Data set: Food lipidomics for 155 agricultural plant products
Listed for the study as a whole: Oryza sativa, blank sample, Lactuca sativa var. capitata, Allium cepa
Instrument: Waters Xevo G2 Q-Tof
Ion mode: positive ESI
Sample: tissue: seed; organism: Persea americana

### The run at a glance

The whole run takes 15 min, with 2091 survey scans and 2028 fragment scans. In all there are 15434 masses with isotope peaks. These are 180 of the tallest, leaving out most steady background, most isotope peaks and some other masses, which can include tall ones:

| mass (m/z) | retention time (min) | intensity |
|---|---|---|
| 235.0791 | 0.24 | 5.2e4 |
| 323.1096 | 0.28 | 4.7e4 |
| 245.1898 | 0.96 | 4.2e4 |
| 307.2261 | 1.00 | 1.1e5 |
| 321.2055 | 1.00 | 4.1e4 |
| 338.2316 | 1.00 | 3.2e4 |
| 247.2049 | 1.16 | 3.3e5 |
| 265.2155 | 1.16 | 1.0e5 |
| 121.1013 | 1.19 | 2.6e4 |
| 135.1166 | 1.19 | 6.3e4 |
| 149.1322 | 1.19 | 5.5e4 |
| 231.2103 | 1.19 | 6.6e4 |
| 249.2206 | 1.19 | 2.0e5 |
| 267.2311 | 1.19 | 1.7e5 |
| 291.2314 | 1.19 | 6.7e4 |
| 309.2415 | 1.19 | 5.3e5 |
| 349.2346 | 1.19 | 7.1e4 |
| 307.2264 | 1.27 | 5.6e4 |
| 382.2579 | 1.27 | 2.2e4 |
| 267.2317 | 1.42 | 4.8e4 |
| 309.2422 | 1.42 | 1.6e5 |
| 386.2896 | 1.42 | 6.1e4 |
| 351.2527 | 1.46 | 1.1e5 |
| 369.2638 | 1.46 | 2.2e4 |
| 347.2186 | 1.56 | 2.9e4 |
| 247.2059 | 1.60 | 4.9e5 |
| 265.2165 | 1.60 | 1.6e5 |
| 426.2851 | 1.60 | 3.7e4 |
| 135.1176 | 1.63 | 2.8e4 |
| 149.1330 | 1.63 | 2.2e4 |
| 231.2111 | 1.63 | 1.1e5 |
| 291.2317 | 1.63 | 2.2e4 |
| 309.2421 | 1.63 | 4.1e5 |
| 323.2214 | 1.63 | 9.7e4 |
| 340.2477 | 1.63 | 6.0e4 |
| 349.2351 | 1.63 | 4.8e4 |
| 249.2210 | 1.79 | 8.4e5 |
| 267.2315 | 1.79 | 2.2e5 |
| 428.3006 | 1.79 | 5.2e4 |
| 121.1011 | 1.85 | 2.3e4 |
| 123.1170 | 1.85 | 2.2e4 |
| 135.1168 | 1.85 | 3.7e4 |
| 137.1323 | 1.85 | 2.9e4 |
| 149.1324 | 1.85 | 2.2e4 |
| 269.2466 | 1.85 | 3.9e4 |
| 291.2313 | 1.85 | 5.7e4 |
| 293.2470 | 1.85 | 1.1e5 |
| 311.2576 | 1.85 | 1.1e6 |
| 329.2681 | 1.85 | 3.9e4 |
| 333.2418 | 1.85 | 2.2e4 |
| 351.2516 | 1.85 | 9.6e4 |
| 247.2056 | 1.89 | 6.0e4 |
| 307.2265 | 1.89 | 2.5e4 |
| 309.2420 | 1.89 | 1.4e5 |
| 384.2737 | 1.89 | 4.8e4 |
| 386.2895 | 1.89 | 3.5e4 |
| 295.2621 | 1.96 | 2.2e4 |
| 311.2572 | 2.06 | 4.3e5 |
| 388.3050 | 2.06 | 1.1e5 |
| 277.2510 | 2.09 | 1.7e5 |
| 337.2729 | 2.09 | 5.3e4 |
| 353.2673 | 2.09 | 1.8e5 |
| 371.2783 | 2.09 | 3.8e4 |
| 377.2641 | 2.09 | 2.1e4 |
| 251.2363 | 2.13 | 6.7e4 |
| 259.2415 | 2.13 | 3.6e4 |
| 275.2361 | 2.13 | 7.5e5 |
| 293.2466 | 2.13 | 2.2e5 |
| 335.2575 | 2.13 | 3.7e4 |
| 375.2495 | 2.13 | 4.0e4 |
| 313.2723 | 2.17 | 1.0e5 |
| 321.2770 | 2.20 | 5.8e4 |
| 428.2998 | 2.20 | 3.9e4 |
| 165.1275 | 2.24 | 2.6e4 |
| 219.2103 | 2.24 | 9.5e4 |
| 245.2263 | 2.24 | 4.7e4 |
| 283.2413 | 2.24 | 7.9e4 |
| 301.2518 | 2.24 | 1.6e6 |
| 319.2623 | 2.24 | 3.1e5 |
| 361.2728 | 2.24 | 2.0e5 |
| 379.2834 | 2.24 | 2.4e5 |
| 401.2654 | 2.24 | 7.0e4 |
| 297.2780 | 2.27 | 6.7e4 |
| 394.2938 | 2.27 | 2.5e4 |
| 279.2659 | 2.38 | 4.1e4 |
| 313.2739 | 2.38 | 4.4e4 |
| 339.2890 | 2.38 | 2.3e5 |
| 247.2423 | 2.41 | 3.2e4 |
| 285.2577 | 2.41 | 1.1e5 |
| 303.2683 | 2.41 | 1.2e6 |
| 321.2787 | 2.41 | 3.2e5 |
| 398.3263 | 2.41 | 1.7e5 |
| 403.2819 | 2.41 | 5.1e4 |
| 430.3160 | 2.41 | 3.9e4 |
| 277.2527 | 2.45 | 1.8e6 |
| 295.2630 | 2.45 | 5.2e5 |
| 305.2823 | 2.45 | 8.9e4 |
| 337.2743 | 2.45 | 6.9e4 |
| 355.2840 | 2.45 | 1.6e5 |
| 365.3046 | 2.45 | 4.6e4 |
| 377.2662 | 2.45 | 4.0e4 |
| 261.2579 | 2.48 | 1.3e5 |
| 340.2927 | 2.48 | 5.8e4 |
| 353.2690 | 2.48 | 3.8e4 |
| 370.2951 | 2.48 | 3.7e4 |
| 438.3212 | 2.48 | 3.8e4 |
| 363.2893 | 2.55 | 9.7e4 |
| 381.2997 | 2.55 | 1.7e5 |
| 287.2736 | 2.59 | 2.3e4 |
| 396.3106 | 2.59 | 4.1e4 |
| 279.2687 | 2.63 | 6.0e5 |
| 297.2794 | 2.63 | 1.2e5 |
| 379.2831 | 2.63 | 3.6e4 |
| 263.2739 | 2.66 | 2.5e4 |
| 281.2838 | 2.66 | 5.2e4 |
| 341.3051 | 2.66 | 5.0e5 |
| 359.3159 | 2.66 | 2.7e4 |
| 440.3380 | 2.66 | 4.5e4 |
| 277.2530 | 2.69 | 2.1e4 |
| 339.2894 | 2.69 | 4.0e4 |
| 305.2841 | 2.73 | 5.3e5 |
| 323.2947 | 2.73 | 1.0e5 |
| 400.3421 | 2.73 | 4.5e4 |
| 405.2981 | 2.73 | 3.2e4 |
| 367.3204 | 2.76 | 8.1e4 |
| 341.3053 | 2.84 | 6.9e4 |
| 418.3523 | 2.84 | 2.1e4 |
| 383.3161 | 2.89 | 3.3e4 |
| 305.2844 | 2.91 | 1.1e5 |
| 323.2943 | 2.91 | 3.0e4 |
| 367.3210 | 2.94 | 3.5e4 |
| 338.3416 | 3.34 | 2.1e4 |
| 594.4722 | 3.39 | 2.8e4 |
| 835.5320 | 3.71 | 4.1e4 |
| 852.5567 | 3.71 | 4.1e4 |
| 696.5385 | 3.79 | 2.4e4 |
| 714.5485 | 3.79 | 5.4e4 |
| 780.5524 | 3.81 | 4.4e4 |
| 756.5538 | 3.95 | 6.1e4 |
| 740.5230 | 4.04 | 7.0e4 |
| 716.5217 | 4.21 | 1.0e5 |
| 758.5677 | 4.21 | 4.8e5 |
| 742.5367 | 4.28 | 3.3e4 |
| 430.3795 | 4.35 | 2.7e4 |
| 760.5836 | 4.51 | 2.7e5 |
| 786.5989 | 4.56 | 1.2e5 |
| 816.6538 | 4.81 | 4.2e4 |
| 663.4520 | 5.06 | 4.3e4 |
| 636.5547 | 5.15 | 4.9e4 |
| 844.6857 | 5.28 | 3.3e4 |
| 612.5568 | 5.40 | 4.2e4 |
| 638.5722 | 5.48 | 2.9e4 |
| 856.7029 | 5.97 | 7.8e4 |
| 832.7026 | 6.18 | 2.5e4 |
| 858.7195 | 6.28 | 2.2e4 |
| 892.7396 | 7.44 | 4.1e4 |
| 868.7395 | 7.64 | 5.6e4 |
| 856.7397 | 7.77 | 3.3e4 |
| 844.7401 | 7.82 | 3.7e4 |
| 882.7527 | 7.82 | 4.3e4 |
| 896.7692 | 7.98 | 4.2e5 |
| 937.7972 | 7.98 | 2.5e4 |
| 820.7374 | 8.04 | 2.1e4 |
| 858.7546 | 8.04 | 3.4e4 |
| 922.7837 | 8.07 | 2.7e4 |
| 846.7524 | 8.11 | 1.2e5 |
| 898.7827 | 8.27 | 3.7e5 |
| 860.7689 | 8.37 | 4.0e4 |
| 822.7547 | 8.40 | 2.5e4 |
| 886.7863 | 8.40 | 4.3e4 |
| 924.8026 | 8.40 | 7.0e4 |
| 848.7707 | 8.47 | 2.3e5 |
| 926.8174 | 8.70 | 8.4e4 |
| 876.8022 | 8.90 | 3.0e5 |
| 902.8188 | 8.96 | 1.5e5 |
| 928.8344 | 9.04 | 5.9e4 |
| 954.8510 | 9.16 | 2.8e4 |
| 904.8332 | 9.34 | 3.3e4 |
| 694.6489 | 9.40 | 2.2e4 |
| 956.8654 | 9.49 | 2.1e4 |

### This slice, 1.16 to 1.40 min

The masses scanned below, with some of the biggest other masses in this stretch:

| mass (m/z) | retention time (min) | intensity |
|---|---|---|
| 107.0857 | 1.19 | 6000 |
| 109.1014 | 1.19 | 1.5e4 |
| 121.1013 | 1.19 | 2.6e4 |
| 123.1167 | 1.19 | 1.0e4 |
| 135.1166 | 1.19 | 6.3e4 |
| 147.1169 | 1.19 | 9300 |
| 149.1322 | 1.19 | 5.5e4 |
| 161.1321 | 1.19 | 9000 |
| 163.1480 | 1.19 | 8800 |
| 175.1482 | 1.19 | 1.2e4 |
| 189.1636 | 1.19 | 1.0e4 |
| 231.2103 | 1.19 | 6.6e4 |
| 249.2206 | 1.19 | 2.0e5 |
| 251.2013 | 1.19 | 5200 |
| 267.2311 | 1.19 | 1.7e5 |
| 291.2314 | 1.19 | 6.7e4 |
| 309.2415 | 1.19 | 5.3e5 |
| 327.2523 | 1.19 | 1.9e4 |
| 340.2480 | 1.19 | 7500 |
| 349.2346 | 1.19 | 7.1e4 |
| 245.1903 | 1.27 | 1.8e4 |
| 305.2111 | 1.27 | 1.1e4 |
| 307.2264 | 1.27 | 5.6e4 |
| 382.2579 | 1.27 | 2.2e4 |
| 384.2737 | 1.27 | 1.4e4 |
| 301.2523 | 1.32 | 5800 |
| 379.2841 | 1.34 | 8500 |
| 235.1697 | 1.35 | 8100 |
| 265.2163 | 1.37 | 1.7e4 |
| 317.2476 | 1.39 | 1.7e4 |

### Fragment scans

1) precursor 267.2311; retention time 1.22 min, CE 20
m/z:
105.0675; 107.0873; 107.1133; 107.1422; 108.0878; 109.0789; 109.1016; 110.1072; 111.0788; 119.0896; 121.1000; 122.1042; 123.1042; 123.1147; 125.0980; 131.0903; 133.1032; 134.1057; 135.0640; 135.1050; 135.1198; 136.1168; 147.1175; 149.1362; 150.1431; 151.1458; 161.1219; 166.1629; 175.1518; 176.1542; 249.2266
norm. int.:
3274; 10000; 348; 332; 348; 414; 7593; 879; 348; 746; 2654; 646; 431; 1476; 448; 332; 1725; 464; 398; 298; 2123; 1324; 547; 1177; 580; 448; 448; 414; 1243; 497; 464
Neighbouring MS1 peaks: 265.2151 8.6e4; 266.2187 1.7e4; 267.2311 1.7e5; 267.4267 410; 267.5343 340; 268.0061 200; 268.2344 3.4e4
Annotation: The ion is C17H31O2+. This ion alone may not settle the call. Some main peaks are unassigned, so the spectrum may be mixed.

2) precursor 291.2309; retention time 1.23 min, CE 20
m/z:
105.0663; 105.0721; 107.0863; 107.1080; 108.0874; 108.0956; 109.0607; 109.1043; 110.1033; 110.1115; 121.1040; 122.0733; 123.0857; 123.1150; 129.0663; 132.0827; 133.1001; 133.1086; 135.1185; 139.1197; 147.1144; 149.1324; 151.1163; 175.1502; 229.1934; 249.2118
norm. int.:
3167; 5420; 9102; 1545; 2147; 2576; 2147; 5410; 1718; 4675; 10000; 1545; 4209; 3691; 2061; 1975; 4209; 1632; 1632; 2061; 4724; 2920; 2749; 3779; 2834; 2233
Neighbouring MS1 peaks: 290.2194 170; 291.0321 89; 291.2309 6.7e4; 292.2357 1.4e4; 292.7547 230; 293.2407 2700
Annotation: Tentative composition C19H31O2+. Some main peaks are unassigned, so the spectrum may be mixed.

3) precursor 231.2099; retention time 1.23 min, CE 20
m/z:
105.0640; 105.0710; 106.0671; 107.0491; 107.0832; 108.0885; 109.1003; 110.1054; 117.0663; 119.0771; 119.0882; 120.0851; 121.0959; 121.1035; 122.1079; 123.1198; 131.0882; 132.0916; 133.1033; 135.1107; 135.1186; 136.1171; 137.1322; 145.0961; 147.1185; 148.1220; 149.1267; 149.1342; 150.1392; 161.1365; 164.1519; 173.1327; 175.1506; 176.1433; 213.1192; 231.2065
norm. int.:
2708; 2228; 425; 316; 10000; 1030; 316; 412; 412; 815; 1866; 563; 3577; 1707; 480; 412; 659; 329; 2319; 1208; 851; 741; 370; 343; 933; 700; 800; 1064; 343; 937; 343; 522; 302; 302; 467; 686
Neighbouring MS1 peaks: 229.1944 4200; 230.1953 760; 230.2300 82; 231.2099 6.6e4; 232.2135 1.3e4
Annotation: The ion is C17H27+. This ion alone may not settle the call. Some main peaks are unassigned, so the spectrum may be mixed.

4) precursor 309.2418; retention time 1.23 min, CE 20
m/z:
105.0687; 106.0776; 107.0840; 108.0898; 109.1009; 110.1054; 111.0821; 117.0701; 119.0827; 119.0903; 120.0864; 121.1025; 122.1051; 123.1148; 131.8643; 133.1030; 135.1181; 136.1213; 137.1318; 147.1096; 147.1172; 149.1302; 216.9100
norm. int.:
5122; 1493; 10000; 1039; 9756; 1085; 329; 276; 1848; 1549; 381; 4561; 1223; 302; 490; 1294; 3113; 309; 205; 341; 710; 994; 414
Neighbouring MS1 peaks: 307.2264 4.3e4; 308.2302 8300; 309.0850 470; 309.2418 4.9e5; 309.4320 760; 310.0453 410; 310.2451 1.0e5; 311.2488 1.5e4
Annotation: Tentative composition C19H33O3+. This ion alone may not settle the call.

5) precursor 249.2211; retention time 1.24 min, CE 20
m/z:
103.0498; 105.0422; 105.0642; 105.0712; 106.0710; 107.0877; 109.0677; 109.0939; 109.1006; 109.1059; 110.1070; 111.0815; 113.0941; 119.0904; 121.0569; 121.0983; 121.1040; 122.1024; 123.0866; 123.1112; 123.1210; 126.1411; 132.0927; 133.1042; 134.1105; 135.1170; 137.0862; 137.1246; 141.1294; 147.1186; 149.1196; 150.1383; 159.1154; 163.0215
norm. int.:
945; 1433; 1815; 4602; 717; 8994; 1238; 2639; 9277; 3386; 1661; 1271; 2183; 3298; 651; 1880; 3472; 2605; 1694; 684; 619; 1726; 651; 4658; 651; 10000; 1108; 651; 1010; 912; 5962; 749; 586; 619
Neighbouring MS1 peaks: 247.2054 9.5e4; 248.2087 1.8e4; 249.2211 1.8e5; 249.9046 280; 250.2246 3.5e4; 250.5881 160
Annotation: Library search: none. No formula scored well. Fragments with one fitting formula: 111.0815 C7H11O+, 109.1006 C8H13+.

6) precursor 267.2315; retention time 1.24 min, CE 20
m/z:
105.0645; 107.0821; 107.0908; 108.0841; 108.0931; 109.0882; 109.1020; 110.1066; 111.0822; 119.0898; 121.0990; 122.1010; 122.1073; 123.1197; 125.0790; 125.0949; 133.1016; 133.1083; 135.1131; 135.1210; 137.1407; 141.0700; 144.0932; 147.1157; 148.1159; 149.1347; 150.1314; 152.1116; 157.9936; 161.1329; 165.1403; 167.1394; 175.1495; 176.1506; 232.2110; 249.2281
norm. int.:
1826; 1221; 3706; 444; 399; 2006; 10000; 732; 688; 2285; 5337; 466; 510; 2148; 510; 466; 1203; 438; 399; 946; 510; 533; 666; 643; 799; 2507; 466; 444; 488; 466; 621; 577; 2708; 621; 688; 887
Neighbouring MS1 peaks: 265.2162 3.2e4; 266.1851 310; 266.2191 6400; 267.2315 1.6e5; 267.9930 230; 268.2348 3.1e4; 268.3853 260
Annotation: Tentative composition C17H31O2+. Some main peaks are unassigned, so the spectrum may be mixed.

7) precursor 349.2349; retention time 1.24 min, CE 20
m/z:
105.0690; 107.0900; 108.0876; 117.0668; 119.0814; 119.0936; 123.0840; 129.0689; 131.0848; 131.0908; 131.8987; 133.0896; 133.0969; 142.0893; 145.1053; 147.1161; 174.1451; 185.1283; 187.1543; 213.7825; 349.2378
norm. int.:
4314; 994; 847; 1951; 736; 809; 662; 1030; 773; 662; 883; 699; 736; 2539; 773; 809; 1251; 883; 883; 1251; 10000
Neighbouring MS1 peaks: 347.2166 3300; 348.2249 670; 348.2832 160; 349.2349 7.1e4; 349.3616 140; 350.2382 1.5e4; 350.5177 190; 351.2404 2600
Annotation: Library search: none. No formula scored well. Fragments with one fitting formula: 133.0969 C5H13N2O2+, 119.0814 C4H11N2O2+.

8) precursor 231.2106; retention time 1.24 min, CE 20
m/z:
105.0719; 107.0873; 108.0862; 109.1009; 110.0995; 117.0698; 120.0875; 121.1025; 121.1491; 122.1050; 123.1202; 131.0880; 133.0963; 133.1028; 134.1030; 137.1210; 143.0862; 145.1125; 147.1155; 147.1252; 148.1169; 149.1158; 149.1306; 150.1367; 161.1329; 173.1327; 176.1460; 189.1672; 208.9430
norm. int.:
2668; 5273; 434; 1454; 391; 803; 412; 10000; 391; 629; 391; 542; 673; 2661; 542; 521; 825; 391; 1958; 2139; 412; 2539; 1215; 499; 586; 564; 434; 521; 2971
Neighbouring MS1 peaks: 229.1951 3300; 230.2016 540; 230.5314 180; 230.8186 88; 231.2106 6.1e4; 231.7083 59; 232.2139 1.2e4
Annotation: Tentative composition C17H27+. Some main peaks are unassigned, so the spectrum may be mixed.

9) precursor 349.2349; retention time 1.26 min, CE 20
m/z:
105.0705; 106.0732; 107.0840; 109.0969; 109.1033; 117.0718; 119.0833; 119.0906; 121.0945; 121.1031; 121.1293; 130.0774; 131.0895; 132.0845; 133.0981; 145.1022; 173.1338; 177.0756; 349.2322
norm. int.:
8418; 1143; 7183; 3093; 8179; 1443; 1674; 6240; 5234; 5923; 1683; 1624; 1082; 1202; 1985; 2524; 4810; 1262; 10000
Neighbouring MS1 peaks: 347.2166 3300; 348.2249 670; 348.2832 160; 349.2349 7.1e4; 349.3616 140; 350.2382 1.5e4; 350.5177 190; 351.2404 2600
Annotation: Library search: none. No formula scored well. Fragments with one fitting formula: 145.1022 C11H13+, 105.0705 C8H9+.

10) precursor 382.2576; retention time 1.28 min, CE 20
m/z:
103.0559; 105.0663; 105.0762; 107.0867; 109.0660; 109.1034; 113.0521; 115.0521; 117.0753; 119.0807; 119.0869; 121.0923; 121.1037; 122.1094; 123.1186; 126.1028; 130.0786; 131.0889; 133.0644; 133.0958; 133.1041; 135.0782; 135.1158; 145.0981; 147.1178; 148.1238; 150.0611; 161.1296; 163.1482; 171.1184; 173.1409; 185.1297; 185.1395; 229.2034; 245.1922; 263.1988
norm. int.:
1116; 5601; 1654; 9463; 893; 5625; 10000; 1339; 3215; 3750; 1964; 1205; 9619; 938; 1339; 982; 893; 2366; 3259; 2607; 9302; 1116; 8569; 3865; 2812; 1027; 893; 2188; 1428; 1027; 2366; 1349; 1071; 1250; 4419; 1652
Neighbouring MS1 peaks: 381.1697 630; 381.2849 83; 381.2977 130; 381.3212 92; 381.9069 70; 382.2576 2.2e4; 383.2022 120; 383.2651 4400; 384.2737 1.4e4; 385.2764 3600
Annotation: Tentative composition C21H36NO5+. Some main peaks are unassigned, so the spectrum may be mixed.

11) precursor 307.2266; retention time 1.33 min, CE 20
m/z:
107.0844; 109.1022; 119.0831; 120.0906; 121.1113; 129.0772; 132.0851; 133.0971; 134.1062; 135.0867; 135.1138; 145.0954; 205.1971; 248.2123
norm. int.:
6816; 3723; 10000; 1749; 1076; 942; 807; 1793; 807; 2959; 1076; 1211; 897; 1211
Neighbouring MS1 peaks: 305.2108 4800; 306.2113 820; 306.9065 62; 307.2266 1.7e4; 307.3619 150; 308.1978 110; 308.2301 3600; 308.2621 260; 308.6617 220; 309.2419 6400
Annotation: Tentative composition C19H31O3+. Some main peaks are unassigned, so the spectrum may be mixed.

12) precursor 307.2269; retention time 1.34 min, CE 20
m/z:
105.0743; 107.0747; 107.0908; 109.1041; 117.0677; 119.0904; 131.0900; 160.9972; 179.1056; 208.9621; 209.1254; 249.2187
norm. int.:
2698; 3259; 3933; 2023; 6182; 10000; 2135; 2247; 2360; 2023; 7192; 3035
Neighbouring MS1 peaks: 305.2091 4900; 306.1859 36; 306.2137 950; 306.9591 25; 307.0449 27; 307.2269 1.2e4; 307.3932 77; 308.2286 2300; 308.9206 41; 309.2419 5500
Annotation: Tentative composition C19H31O3+. This scan alone may not settle the call. Some main peaks are unassigned, so the spectrum may be mixed.

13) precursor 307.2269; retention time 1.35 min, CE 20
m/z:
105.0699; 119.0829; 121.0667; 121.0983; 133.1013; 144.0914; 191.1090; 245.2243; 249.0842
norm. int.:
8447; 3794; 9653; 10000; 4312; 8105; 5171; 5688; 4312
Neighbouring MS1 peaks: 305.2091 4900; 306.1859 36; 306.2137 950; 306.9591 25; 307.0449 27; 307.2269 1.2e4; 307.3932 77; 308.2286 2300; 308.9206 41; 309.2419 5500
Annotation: Tentative composition C19H31O3+. Some main peaks are unassigned, so the spectrum may be mixed.

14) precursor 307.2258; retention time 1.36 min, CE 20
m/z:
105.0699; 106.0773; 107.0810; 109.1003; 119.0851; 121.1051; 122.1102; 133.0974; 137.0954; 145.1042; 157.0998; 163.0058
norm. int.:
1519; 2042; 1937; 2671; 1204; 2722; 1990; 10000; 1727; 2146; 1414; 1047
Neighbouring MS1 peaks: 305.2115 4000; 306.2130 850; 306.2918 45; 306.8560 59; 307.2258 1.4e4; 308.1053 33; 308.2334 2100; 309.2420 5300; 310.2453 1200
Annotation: Tentative composition C19H31O3+. This scan alone may not settle the call. Some main peaks are unassigned, so the spectrum may be mixed.

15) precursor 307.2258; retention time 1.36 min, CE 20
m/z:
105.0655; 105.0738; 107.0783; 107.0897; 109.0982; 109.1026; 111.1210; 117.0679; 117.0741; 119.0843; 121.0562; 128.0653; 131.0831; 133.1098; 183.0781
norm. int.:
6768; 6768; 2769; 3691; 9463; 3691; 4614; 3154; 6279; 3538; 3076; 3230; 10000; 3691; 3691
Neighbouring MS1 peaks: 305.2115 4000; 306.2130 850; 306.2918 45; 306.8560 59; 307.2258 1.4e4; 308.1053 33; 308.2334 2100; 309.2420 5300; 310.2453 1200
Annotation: The ion is C19H31O3+. This scan alone may not settle the call. Some main peaks are unassigned, so the spectrum may be mixed.

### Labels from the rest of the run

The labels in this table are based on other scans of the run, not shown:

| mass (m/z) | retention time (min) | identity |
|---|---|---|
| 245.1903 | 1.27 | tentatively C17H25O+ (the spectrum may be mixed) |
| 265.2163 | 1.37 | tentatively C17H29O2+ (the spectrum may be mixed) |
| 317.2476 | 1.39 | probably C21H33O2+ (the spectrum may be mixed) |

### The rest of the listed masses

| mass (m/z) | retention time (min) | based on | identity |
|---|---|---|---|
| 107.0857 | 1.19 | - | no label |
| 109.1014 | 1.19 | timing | probably an in-source fragment of the molecule that gives 267.2311 (C17H31O2+) |
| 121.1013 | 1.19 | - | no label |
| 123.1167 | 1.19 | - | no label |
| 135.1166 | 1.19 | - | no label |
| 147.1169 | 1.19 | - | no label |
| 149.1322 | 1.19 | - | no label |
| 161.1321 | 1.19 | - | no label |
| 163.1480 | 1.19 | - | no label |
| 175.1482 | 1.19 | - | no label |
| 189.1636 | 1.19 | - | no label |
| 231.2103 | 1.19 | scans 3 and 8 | probably C17H27+ (the spectrum may be mixed) |
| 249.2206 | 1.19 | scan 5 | no label |
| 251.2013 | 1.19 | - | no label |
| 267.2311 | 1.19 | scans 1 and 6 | probably C17H31O2+ (the spectrum may be mixed) |
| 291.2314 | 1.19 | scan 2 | tentatively C19H31O2+ (the spectrum may be mixed) |
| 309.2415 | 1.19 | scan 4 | tentatively C19H33O3+ |
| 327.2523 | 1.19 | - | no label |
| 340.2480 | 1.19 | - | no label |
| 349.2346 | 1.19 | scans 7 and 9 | no label |
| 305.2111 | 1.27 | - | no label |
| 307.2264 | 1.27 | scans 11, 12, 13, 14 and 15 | tentatively C19H31O3+ (the spectrum may be mixed) |
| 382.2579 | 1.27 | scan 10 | tentatively C21H36NO5+ (the spectrum may be mixed) |
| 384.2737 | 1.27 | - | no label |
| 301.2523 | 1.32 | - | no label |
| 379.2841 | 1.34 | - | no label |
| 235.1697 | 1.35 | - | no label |